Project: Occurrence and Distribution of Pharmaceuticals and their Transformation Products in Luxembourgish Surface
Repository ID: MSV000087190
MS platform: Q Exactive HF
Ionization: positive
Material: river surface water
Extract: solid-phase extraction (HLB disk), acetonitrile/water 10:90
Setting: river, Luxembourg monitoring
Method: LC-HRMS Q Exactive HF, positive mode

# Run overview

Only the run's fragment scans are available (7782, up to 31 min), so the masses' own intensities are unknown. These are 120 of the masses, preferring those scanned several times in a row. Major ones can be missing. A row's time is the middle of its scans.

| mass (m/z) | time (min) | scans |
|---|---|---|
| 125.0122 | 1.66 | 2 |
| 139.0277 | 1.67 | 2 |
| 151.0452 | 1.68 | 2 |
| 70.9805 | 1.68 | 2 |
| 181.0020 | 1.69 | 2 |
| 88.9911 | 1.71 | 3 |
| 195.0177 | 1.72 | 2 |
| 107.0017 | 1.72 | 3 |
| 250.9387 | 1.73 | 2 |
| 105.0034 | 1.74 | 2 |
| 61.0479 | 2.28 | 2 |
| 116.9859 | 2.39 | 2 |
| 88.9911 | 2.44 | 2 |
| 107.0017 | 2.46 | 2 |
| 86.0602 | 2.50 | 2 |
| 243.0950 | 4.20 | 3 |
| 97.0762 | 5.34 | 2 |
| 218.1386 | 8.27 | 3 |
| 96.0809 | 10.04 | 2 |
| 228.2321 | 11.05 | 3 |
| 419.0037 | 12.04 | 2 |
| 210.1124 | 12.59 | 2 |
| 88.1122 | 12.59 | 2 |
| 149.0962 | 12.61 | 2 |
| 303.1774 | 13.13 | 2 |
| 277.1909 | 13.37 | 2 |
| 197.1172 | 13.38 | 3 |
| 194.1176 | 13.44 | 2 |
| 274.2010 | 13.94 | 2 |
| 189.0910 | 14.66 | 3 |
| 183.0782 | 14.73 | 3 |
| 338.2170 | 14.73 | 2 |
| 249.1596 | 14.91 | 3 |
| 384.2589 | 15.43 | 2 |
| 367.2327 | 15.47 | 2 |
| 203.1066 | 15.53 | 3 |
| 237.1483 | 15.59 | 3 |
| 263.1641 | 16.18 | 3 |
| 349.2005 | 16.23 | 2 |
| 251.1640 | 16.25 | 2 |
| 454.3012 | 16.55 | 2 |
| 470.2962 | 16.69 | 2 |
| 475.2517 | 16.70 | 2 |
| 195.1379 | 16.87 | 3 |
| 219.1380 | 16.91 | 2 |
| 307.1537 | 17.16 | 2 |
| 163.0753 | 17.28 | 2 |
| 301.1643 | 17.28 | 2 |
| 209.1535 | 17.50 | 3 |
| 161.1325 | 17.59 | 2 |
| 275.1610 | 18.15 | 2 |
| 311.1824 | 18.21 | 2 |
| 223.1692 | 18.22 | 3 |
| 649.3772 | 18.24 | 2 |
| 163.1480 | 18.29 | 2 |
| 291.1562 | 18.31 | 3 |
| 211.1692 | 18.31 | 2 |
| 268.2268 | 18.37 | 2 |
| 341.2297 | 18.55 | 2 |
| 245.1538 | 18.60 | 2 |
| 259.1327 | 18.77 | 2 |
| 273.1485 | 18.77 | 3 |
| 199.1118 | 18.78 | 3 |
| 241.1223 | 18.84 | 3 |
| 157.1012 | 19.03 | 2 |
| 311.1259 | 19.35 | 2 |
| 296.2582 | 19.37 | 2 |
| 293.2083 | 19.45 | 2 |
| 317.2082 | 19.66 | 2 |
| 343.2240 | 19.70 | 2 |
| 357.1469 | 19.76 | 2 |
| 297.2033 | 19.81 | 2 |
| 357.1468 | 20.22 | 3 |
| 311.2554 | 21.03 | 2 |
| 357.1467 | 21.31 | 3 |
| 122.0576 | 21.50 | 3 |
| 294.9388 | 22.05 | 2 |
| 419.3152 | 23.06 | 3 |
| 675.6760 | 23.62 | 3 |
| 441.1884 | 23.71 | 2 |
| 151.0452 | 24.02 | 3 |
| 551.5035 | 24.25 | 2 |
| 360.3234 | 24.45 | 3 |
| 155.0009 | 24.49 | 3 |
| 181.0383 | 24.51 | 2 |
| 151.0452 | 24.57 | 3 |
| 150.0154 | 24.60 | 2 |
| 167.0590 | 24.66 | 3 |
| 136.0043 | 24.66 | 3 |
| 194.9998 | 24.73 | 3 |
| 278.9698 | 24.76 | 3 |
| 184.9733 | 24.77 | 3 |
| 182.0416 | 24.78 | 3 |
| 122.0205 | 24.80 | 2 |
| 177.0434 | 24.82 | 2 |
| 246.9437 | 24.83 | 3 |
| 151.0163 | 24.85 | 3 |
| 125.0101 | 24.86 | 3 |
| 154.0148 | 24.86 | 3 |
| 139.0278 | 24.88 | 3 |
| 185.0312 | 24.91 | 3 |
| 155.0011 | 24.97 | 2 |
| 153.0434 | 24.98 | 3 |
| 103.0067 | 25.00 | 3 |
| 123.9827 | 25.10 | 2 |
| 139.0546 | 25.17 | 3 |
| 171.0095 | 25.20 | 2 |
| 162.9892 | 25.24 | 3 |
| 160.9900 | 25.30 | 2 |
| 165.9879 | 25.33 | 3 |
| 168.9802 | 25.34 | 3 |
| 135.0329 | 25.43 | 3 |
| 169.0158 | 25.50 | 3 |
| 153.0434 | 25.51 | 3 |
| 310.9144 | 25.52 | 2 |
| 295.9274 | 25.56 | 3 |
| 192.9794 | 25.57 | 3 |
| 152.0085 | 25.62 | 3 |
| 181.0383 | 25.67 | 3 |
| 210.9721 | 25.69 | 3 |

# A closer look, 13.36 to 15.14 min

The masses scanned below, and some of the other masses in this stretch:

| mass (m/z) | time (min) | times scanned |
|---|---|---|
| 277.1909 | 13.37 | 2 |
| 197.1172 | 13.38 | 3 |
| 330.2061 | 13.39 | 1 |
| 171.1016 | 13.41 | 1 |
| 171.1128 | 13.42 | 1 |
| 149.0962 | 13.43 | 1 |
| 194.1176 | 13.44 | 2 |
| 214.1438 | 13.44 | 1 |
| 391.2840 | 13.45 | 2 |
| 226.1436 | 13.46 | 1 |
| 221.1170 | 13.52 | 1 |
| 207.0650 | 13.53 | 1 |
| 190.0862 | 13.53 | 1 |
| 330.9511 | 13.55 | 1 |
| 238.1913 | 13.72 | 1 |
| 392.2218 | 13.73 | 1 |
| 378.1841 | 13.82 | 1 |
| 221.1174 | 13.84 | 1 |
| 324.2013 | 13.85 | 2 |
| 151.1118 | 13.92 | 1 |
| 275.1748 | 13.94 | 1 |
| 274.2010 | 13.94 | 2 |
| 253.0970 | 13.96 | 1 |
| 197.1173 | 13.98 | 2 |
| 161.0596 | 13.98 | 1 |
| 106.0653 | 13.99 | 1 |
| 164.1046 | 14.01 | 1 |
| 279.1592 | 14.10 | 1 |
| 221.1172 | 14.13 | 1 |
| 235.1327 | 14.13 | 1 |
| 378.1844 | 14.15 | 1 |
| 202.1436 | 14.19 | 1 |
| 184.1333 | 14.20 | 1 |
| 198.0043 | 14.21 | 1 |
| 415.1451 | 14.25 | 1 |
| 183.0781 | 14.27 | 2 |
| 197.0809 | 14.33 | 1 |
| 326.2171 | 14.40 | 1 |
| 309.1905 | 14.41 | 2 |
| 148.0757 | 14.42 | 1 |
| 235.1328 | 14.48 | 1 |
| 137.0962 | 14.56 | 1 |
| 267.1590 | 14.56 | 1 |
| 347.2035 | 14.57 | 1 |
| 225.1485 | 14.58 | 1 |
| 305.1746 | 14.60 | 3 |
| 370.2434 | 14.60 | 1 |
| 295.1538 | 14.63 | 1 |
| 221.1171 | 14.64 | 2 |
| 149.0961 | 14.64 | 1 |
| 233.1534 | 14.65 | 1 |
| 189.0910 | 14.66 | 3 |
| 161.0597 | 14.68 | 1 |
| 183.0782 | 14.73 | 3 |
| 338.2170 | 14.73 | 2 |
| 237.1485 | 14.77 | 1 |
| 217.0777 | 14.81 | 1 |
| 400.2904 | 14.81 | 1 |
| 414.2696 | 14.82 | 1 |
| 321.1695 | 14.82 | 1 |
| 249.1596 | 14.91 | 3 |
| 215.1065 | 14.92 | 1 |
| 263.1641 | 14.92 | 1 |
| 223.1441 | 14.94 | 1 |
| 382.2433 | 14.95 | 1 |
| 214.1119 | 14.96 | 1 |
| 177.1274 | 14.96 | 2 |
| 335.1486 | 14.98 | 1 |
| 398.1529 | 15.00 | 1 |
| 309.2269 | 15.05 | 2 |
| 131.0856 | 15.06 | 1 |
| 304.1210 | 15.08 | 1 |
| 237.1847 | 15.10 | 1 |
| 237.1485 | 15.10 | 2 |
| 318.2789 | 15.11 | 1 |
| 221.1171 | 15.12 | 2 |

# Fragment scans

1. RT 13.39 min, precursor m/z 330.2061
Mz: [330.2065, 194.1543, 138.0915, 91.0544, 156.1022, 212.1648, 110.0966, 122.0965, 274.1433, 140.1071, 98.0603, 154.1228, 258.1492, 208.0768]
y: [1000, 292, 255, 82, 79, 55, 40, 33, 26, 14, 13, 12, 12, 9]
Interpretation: Ion C20H28NO3+, likely [M]+ of C20H28NO3; structure open.
Chance of each structure for C20H28NO3 [M]+: CCCC[N+]1(C)C2CC(OC(=O)Cc3ccccc3)CC1C1OC12 10%; CC(C)C[N+]1(C)C2CC(OC(=O)Cc3ccccc3)CC1C1OC12 (in silico) 6%; something else 84%
Peaks: 91.0544 = C7H7+; 98.0603 = C5H8NO+; 110.0966 = C7H12N+; 122.0965 = C8H12N+; 138.0915 = C8H12NO+; 140.1071 = C8H14NO+; 154.1228 = C9H16NO+; 156.1022 = C8H14NO2+; 194.1543 = C12H20NO+; 212.1648 = C12H22NO2+; 258.1492 = C16H20NO2+ (C4H8O lost); 274.1433 = C16H20NO3+ (C4H8 lost); 330.2065 = C20H28NO3+ (precursor)

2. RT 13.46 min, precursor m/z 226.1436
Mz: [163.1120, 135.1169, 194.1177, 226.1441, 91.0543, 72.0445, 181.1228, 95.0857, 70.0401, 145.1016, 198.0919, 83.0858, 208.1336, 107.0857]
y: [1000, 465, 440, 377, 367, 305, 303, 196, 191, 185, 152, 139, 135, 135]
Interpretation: The ion is C12H20NO3+.
Peaks: 83.0858 = C6H11+; 91.0543 = C7H7+; 95.0857 = C7H11+; 107.0857 = C8H11+; 135.1169 = C10H15+ (C2H5NO3 lost); 145.1016 = C11H13+; 163.1120 = C11H15O+ (CH5NO2 lost); 181.1228 = C11H17O2+ (CH3NO lost); 194.1177 = C11H16NO2+ (CH4O lost); 208.1336 = C12H18NO2+ (H2O lost); 226.1441 = C12H20NO3+ (precursor)

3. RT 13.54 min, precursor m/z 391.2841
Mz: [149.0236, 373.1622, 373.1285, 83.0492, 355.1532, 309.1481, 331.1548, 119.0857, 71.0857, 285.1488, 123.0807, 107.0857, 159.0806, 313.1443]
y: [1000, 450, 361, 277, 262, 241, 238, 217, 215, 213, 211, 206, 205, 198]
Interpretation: The ion is C24H39O4+. Likely class: Benzene and substituted derivatives.
Chance of each structure for C24H38O4 [M+H]+: Di-n-2-propylpentylphthalate, CCCC(CCC)COC(=O)c1ccccc1C(=O)OCC(CCC)CCC 5%; Diisooctyl phthalate, CC(C)CCCCCOC(=O)c1ccccc1C(=O)OCCCCCC(C)C 3%; Dioctyl Phthalate, CCCCCCCCOC(=O)c1ccccc1C(=O)OCCCCCCCC 3%; something else 89%
Peaks: 71.0857 = C5H11+; 83.0492 = C5H7O+; 107.0857 = C8H11+; 119.0857 = C9H11+; 123.0807 = C8H11O+; 149.0236 = C8H5O3+; 159.0806 = C11H11O+

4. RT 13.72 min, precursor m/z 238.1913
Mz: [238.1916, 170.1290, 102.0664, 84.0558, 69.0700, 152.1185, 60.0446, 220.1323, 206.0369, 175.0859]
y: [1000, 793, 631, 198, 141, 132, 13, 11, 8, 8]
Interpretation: Ion C13H24N3O+, likely [M+H]+ of C13H23N3O; structure open.
Peaks: 69.0700 = C5H9+; 84.0558 = C3H6N3+; 102.0664 = C3H8N3O+; 152.1185 = C8H14N3+ (C5H10O lost); 170.1290 = C8H16N3O+ (C5H8 lost); 238.1916 = C13H24N3O+ (precursor)

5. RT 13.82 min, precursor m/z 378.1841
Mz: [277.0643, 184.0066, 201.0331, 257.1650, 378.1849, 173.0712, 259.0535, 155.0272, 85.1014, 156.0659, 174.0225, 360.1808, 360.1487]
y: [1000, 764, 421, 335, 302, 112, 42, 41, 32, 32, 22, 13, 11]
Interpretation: Candidate ion formulas, none certain: C19H28N3O3S+, score 0.62. Top candidate: [M+H]+ of C19H27N3O3S. Under C19H28N3O3S+: fragments: 277.0643 C13H13N2O3S+, 257.1650 C16H21N2O+, 184.0066 C7H6NO3S+, 173.0712 C10H9N2O+, 155.0272 C6H7N2OS+. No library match.

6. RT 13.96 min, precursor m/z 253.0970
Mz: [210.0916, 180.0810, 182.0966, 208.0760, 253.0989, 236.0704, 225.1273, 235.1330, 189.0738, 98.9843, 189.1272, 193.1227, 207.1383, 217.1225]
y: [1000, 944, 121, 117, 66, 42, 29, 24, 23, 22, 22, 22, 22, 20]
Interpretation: Ion C15H13N2O2+, likely [M+H]+ of C15H12N2O2; structure open.
Chance of each structure for C15H12N2O2 [M+H]+: Oxcarbazepine, NC(=O)N1c2ccccc2CC(=O)c2ccccc21 21%; Carbamazepine-10,11-epoxide, NC(=O)N1c2ccccc2C2OC2c2ccccc21 7%; NC(=O)N1C2=CC3OC3C=C2C=Cc2ccccc21 5%; something else 67%
Peaks: 180.0810 = C13H10N+ (C2H3NO2 lost); 182.0966 = C13H12N+ (C2HNO2 lost); 208.0760 = C14H10NO+ (CH3NO lost); 210.0916 = C14H12NO+ (HNCO lost); 236.0704 = C15H10NO2+ (NH3 lost); 253.0989 = C15H13N2O2+ (precursor)

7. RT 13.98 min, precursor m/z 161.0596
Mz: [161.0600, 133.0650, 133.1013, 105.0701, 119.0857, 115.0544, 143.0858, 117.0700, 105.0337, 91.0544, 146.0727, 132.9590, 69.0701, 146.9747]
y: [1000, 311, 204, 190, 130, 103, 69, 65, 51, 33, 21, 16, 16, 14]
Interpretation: The ion is C10H9O2+.
Peaks: 91.0544 = C7H7+ (C3H2O2 lost); 105.0337 = C7H5O+ (C3H4O lost); 105.0701 = C8H9+ (C2O2 lost); 115.0544 = C9H7+ (CH2O2 lost); 117.0700 = C9H9+ (CO2 lost); 133.0650 = C9H9O+ (CO lost); 161.0600 = C10H9O2+ (precursor)

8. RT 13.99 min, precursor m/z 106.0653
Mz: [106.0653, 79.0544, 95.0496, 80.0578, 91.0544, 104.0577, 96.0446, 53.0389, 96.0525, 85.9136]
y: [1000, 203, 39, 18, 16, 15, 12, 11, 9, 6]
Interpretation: The ion is C7H8N+.
Peaks: 53.0389 = C4H5+ (C3H3N lost); 79.0544 = C6H7+ (HCN lost); 106.0653 = C7H8N+ (precursor)

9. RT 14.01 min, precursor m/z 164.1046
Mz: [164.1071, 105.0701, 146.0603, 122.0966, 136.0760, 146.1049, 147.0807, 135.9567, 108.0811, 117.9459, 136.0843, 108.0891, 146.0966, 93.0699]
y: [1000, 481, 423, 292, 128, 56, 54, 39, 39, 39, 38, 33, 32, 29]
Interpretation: By mass alone: 122.0966 C8H12N+, 108.0811 C7H10N+. No formula scored well. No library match.

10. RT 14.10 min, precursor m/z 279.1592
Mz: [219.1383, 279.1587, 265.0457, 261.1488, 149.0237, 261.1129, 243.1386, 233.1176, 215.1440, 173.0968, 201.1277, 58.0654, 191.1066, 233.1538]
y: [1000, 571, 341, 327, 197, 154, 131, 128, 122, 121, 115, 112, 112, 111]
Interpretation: Ion C16H23O4+, likely [M+H]+ of C16H22O4; structure open.
Peaks: 149.0237 = C8H5O3+; 173.0968 = C12H13O+; 191.1066 = C12H15O2+ (C4H8O2 lost); 201.1277 = C14H17O+ (C2H6O3 lost); 215.1440 = C15H19O+ (CH2O2 + H2O lost); 219.1383 = C14H19O2+ (C2H4O2 lost); 233.1176 = C14H17O3+ (C2H6O lost); 233.1538 = C15H21O2+ (CH2O2 lost); 243.1386 = C16H19O2+ (2 H2O lost); 261.1488 = C16H21O3+ (H2O lost); 279.1587 = C16H23O4+ (precursor)

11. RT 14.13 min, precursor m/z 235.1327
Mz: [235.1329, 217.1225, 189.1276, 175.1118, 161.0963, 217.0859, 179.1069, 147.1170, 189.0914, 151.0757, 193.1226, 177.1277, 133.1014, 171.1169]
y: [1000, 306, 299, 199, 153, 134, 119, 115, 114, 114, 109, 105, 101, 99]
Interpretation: The ion is C14H19O3+.
Peaks: 133.1014 = C10H13+; 147.1170 = C11H15+ (C3H4O3 lost); 151.0757 = C9H11O2+ (C5H8O lost); 161.0963 = C11H13O+ (C3H6O2 lost); 171.1169 = C13H15+ (CH2O2 + H2O lost); 175.1118 = C12H15O+ (C2H4O2 lost); 177.1277 = C12H17O+ (C2H2O2 lost); 179.1069 = C11H15O2+ (C3H4O lost); 189.0914 = C12H13O2+ (C2H6O lost); 189.1276 = C13H17O+ (CH2O2 lost); 193.1226 = C12H17O2+ (C2H2O lost); 217.1225 = C14H17O2+ (H2O lost); 235.1329 = C14H19O3+ (precursor)

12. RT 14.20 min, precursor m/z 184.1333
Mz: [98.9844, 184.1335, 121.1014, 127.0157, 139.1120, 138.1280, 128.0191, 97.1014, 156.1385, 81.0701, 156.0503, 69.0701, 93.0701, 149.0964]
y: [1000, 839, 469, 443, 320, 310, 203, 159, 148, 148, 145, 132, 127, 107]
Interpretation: The ion is C10H18NO2+.
Peaks: 69.0701 = C5H9+; 81.0701 = C6H9+; 93.0701 = C7H9+ (C3H9NO2 lost); 97.1014 = C7H13+ (C3H5NO2 lost); 121.1014 = C9H13+ (CH5NO2 lost); 138.1280 = C9H16N+ (CH2O2 lost); 139.1120 = C9H15O+ (CH3NO lost); 149.0964 = C10H13O+ (H2O + NH3 lost); 156.1385 = C9H18NO+ (CO lost); 184.1335 = C10H18NO2+ (precursor)

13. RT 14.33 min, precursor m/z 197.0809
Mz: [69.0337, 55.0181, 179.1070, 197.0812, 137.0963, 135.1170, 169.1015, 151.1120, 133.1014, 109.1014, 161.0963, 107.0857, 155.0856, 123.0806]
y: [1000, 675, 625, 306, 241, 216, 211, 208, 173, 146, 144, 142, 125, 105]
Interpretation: The ion is C10H13O4+.
Chance of each structure for C10H12O4 [M+H]+: Cantharidin, CC12C(=O)OC(=O)C1(C)C1CCC2O1 23%; 2-[(E)-but-2-enoyl]oxyethenyl (E)-but-2-enoate, CC=CC(=O)OC=COC(=O)C=CC 5%; something else 72%
Peaks: 55.0181 = C3H3O+; 69.0337 = C4H5O+; 107.0857 = C8H11+ (C2H2O4 lost); 109.1014 = C8H13+ (C2O4 lost); 123.0806 = C8H11O+ (C2H2O3 lost); 197.0812 = C10H13O4+ (precursor)

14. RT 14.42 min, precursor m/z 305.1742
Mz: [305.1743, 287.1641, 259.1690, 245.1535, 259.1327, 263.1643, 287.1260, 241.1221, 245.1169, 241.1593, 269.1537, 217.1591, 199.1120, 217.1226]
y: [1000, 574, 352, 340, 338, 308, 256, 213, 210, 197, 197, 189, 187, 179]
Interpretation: The ion is C18H25O4+.
Peaks: 199.1120 = C14H15O+; 217.1226 = C14H17O2+ (C4H8O2 lost); 217.1591 = C15H21O+ (C3H4O3 lost); 241.1221 = C16H17O2+; 241.1593 = C17H21O+ (CH2O2 + H2O lost); 245.1169 = C15H17O3+ (C3H8O lost); 245.1535 = C16H21O2+ (C2H4O2 lost); 259.1327 = C16H19O3+ (C2H6O lost); 259.1690 = C17H23O2+ (CH2O2 lost); 263.1643 = C16H23O3+ (C2H2O lost); 269.1537 = C18H21O2+ (2 H2O lost); 287.1641 = C18H23O3+ (H2O lost); 305.1743 = C18H25O4+ (precursor)

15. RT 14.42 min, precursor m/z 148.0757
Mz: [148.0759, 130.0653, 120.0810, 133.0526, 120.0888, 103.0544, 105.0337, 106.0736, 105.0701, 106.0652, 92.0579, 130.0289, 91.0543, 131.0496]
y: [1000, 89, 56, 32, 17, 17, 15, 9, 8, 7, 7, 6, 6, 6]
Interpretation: Level 2: 3-methyl-2-oxindole | C9H9NO | [M+H]+ | CC1C(O)=Nc2ccccc21 The spectrum does not separate it from Cc1c(O)[nH]c2ccccc12.
Peaks: 103.0544 = C8H7+ (CH3NO lost); 105.0337 = C7H5O+ (C2H5N lost); 120.0810 = C8H10N+ (CO lost); 130.0653 = C9H8N+ (H2O lost); 131.0496 = C9H7O+ (NH3 lost); 133.0526 = C8H7NO+•; 148.0759 = C9H10NO+ (precursor)

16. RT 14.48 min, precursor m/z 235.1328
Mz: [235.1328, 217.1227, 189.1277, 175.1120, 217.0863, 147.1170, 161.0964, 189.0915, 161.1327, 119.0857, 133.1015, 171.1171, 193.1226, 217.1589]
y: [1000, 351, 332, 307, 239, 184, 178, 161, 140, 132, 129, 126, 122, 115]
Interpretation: The ion is C14H19O3+.
Peaks: 119.0857 = C9H11+; 133.1015 = C10H13+; 147.1170 = C11H15+ (C3H4O3 lost); 161.0964 = C11H13O+ (C3H6O2 lost); 161.1327 = C12H17+ (C2H2O3 lost); 171.1171 = C13H15+ (CH2O2 + H2O lost); 175.1120 = C12H15O+ (C2H4O2 lost); 189.0915 = C12H13O2+ (C2H6O lost); 189.1277 = C13H17O+ (CH2O2 lost); 193.1226 = C12H17O2+ (C2H2O lost); 217.1227 = C14H17O2+ (H2O lost); 235.1328 = C14H19O3+ (precursor)

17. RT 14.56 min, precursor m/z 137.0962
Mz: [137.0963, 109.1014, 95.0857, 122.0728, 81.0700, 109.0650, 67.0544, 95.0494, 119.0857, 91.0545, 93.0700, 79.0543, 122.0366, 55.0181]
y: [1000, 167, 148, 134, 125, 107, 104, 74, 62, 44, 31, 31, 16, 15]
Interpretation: The ion is C9H13O+.
Peaks: 55.0181 = C3H3O+ (C6H10 lost); 67.0544 = C5H7+ (C4H6O lost); 79.0543 = C6H7+ (C3H6O lost); 81.0700 = C6H9+ (C3H4O lost); 91.0545 = C7H7+ (C2H6O lost); 93.0700 = C7H9+ (C2H4O lost); 95.0494 = C6H7O+ (C3H6 lost); 95.0857 = C7H11+ (C2H2O lost); 109.0650 = C7H9O+ (C2H4 lost); 109.1014 = C8H13+ (CO lost); 119.0857 = C9H11+ (H2O lost); 122.0728 = C8H10O+•; 137.0963 = C9H13O+ (precursor)

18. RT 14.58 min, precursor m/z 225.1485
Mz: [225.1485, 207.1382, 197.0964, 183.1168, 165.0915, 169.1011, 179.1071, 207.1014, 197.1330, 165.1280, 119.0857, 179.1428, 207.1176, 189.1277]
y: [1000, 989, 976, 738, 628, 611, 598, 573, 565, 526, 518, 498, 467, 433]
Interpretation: The ion is C13H21O3+.
Peaks: 119.0857 = C9H11+; 165.0915 = C10H13O2+ (C3H8O lost); 165.1280 = C11H17O+ (C2H4O2 lost); 179.1071 = C11H15O2+ (C2H6O lost); 179.1428 = C12H19O+ (CH2O2 lost); 189.1277 = C13H17O+ (2 H2O lost); 207.1382 = C13H19O2+ (H2O lost); 225.1485 = C13H21O3+ (precursor)

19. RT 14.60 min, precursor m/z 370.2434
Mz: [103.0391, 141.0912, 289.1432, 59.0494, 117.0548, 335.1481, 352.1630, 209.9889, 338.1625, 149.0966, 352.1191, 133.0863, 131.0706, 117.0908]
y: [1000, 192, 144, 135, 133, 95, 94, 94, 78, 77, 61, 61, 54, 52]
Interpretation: Ion C16H36NO8+, likely [M+NH4]+ of C16H32O8; structure open. Likely class: Carboxylic acids and derivatives.
Peaks: 59.0494 = C3H7O+; 103.0391 = C4H7O3+; 117.0548 = C5H9O3+; 117.0908 = C6H13O2+; 131.0706 = C6H11O3+; 133.0863 = C6H13O3+; 141.0912 = C8H13O2+; 149.0966 = C10H13O+

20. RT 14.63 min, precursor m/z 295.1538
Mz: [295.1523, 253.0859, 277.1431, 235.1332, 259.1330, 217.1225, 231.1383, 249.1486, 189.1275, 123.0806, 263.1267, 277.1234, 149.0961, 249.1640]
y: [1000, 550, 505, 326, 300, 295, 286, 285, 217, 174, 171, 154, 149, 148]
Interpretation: Precursor loses H2O to 277.1431, 2 H2O to 259.1330, C2H4O2 to 235.1332, CH2O2 + H2O to 231.1383. By mass alone: 123.0806 C8H11O+. No formula scored well. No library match.

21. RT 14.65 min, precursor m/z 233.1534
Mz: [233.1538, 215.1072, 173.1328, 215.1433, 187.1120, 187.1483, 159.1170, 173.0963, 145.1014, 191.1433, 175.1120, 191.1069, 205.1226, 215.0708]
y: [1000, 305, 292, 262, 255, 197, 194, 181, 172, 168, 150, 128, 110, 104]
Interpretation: The ion is C15H21O2+.
Peaks: 145.1014 = C11H13+ (C4H8O2 lost); 159.1170 = C12H15+ (C3H6O2 lost); 173.0963 = C12H13O+ (C3H8O lost); 173.1328 = C13H17+ (C2H4O2 lost); 175.1120 = C12H15O+ (C3H6O lost); 187.1120 = C13H15O+ (C2H6O lost); 187.1483 = C14H19+ (CH2O2 lost); 191.1069 = C12H15O2+ (C3H6 lost); 191.1433 = C13H19O+ (C2H2O lost); 205.1226 = C13H17O2+ (C2H4 lost); 215.1433 = C15H19O+ (H2O lost); 233.1538 = C15H21O2+ (precursor)

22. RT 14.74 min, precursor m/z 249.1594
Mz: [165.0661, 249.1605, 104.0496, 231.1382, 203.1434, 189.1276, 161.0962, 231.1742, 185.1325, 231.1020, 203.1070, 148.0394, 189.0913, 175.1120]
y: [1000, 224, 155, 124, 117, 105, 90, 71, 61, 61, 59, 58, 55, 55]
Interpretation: Best ion formula, uncertain: C14H21N2O2+.
Peaks: 104.0496 = C7H6N+; 148.0394 = C8H6NO2+; 161.0962 = C11H13O+ (C3H8N2O lost); 165.0661 = C8H9N2O2+ (C6H12 lost); 175.1120 = C12H15O+ (C2H6N2O lost); 189.0913 = C12H13O2+ (C2H8N2 lost); 189.1276 = C13H17O+ (CH4N2O lost); 203.1070 = C13H15O2+ (CH6N2 lost); 249.1605 = C14H21N2O2+ (precursor)

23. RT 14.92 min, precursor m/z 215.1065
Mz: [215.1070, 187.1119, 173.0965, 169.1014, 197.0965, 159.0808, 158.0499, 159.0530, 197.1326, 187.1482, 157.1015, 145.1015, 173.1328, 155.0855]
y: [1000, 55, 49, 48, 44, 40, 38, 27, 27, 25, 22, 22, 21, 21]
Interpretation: The ion is C14H15O2+.
Peaks: 145.1015 = C11H13+ (C3H2O2 lost); 155.0855 = C12H11+ (C2H4O2 lost); 157.1015 = C12H13+ (C2H2O2 lost); 159.0808 = C11H11O+ (C3H4O lost); 169.1014 = C13H13+ (CH2O2 lost); 173.0965 = C12H13O+ (C2H2O lost); 187.1119 = C13H15O+ (CO lost); 197.0965 = C14H13O+ (H2O lost); 215.1070 = C14H15O2+ (precursor)

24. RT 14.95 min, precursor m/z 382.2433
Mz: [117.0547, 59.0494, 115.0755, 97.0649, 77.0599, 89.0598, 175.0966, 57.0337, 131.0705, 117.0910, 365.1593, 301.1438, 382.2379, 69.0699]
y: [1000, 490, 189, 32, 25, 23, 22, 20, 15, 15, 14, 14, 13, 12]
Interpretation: Ion C17H36NO8+, likely [M+NH4]+ of C17H32O8; structure open.
Peaks: 59.0494 = C3H7O+; 115.0755 = C6H11O2+; 117.0547 = C5H9O3+

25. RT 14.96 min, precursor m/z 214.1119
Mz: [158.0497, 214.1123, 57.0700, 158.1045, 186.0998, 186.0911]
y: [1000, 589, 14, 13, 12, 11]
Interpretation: Ion C8H16N5S+, likely [M+H]+ of C8H15N5S; structure open.
Chance of each structure for C8H15N5S [M+H]+: CSc1nc(N)nc(NC(C)(C)C)n1 29%; something else 71%

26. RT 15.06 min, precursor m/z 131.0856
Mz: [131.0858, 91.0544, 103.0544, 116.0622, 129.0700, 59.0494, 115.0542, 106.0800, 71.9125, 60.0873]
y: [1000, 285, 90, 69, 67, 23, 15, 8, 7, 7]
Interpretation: The ion is C10H11+.
Peaks: 91.0544 = C7H7+ (C3H4 lost); 103.0544 = C8H7+ (C2H4 lost); 115.0542 = C9H7+ (CH4 lost); 116.0622 = C9H8+•; 131.0858 = C10H11+ (precursor)

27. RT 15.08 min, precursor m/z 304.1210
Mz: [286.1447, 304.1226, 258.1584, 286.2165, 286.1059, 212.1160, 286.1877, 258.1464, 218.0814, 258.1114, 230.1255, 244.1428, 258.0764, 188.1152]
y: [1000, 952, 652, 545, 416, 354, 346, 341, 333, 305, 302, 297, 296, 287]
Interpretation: No formula scored well. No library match.

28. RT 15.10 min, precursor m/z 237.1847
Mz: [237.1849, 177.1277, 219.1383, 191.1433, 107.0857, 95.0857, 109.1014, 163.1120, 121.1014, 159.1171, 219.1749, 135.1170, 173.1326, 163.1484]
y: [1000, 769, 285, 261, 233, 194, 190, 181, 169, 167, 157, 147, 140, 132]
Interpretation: Ion C15H25O2+, likely [M+H]+ of C15H24O2; structure open.
Peaks: 95.0857 = C7H11+; 107.0857 = C8H11+; 109.1014 = C8H13+; 121.1014 = C9H13+; 135.1170 = C10H15+; 159.1171 = C12H15+; 163.1120 = C11H15O+ (C4H10O lost); 163.1484 = C12H19+ (C3H6O2 lost); 173.1326 = C13H17+; 177.1277 = C12H17O+ (C3H8O lost); 191.1433 = C13H19O+ (C2H6O lost); 219.1749 = C15H23O+ (H2O lost); 237.1849 = C15H25O2+ (precursor)

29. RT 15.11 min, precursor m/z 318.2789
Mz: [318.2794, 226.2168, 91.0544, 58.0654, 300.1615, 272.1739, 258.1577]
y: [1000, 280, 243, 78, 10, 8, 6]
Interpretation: The ion is C21H36NO+. Likely class: Benzene and substituted derivatives.
Peaks: 58.0654 = C3H8N+; 91.0544 = C7H7+; 226.2168 = C14H28NO+ (C7H8 lost); 318.2794 = C21H36NO+ (precursor)

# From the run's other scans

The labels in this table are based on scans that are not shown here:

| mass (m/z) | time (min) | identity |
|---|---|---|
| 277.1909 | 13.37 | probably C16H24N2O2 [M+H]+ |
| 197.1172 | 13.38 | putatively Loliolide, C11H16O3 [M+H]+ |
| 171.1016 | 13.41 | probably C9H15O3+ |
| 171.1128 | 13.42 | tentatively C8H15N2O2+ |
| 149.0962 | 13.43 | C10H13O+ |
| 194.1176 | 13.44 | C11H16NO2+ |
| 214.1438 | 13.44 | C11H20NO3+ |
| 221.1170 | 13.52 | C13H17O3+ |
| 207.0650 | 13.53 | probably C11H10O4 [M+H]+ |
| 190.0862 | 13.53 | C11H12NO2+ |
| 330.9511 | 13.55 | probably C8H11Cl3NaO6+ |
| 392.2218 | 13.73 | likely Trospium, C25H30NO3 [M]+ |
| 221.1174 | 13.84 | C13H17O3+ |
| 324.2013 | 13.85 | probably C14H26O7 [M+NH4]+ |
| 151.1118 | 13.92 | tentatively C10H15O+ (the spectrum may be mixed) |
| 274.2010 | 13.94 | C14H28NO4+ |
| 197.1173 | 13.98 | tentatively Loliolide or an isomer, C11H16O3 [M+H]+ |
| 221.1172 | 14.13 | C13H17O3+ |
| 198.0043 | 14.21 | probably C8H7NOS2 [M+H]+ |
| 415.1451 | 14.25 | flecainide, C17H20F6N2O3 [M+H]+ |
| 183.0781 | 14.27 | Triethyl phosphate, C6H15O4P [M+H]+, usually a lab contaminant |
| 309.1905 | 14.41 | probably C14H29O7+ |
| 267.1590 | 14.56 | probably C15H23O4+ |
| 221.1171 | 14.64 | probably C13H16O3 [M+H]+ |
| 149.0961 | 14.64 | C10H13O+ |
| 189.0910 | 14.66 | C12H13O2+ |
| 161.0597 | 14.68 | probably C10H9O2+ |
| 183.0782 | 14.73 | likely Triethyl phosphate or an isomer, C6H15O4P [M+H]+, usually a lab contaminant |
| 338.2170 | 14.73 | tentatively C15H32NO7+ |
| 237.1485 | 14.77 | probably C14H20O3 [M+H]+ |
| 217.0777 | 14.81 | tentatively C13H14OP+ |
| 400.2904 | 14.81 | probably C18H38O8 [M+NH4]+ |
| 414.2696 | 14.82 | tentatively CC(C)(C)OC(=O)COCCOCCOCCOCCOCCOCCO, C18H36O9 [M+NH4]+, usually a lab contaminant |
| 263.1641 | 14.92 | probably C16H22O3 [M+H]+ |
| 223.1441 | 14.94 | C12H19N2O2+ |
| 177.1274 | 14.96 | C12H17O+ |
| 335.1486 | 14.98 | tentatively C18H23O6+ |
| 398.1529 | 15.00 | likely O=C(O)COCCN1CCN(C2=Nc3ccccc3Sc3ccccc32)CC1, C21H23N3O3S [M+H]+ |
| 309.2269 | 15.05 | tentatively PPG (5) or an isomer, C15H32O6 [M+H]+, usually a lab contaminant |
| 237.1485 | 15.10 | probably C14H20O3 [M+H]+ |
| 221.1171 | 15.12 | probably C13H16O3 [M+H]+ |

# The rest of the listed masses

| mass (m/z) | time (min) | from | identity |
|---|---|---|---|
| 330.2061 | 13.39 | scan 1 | probably C20H28NO3 [M]+ |
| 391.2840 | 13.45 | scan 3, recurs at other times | C24H39O4+ (perhaps background, or a peak's tail) |
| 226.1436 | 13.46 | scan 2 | C12H20NO3+ |
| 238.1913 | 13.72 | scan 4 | probably C13H23N3O [M+H]+ |
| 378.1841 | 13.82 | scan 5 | not assigned |
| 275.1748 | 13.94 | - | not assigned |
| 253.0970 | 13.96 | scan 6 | probably C15H12N2O2 [M+H]+ |
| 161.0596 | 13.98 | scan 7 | C10H9O2+ |
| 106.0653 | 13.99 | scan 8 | C7H8N+ |
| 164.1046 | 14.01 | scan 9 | not assigned |
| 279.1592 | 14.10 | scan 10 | probably C16H22O4 [M+H]+ |
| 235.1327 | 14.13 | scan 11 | C14H19O3+ |
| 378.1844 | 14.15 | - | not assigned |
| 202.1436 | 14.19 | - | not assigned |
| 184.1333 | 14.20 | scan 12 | C10H18NO2+ |
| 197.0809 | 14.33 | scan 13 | C10H13O4+ |
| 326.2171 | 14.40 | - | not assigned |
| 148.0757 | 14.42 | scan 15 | putatively 3-methyl-2-oxindole or an isomer, C9H9NO [M+H]+ |
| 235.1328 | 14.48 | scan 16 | C14H19O3+ |
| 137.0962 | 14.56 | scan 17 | C9H13O+ |
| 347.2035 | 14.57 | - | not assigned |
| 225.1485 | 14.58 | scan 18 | C13H21O3+ |
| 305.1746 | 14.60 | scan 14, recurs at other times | C18H25O4+ (perhaps background, or a peak's tail) |
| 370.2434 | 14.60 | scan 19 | probably C16H32O8 [M+NH4]+ |
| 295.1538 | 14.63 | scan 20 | not assigned |
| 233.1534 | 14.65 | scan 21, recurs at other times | C15H21O2+ (perhaps background, or a peak's tail) |
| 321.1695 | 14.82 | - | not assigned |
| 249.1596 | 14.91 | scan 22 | tentatively C14H21N2O2+ |
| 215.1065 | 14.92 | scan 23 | C14H15O2+ |
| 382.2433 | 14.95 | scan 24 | probably C17H32O8 [M+NH4]+ |
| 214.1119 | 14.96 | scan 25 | probably C8H15N5S [M+H]+ |
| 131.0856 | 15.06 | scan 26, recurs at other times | C10H11+ (perhaps background, or a peak's tail) |
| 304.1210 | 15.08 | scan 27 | not assigned |
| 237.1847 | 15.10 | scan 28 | probably C15H24O2 [M+H]+ |
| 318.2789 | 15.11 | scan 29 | C21H36NO+ |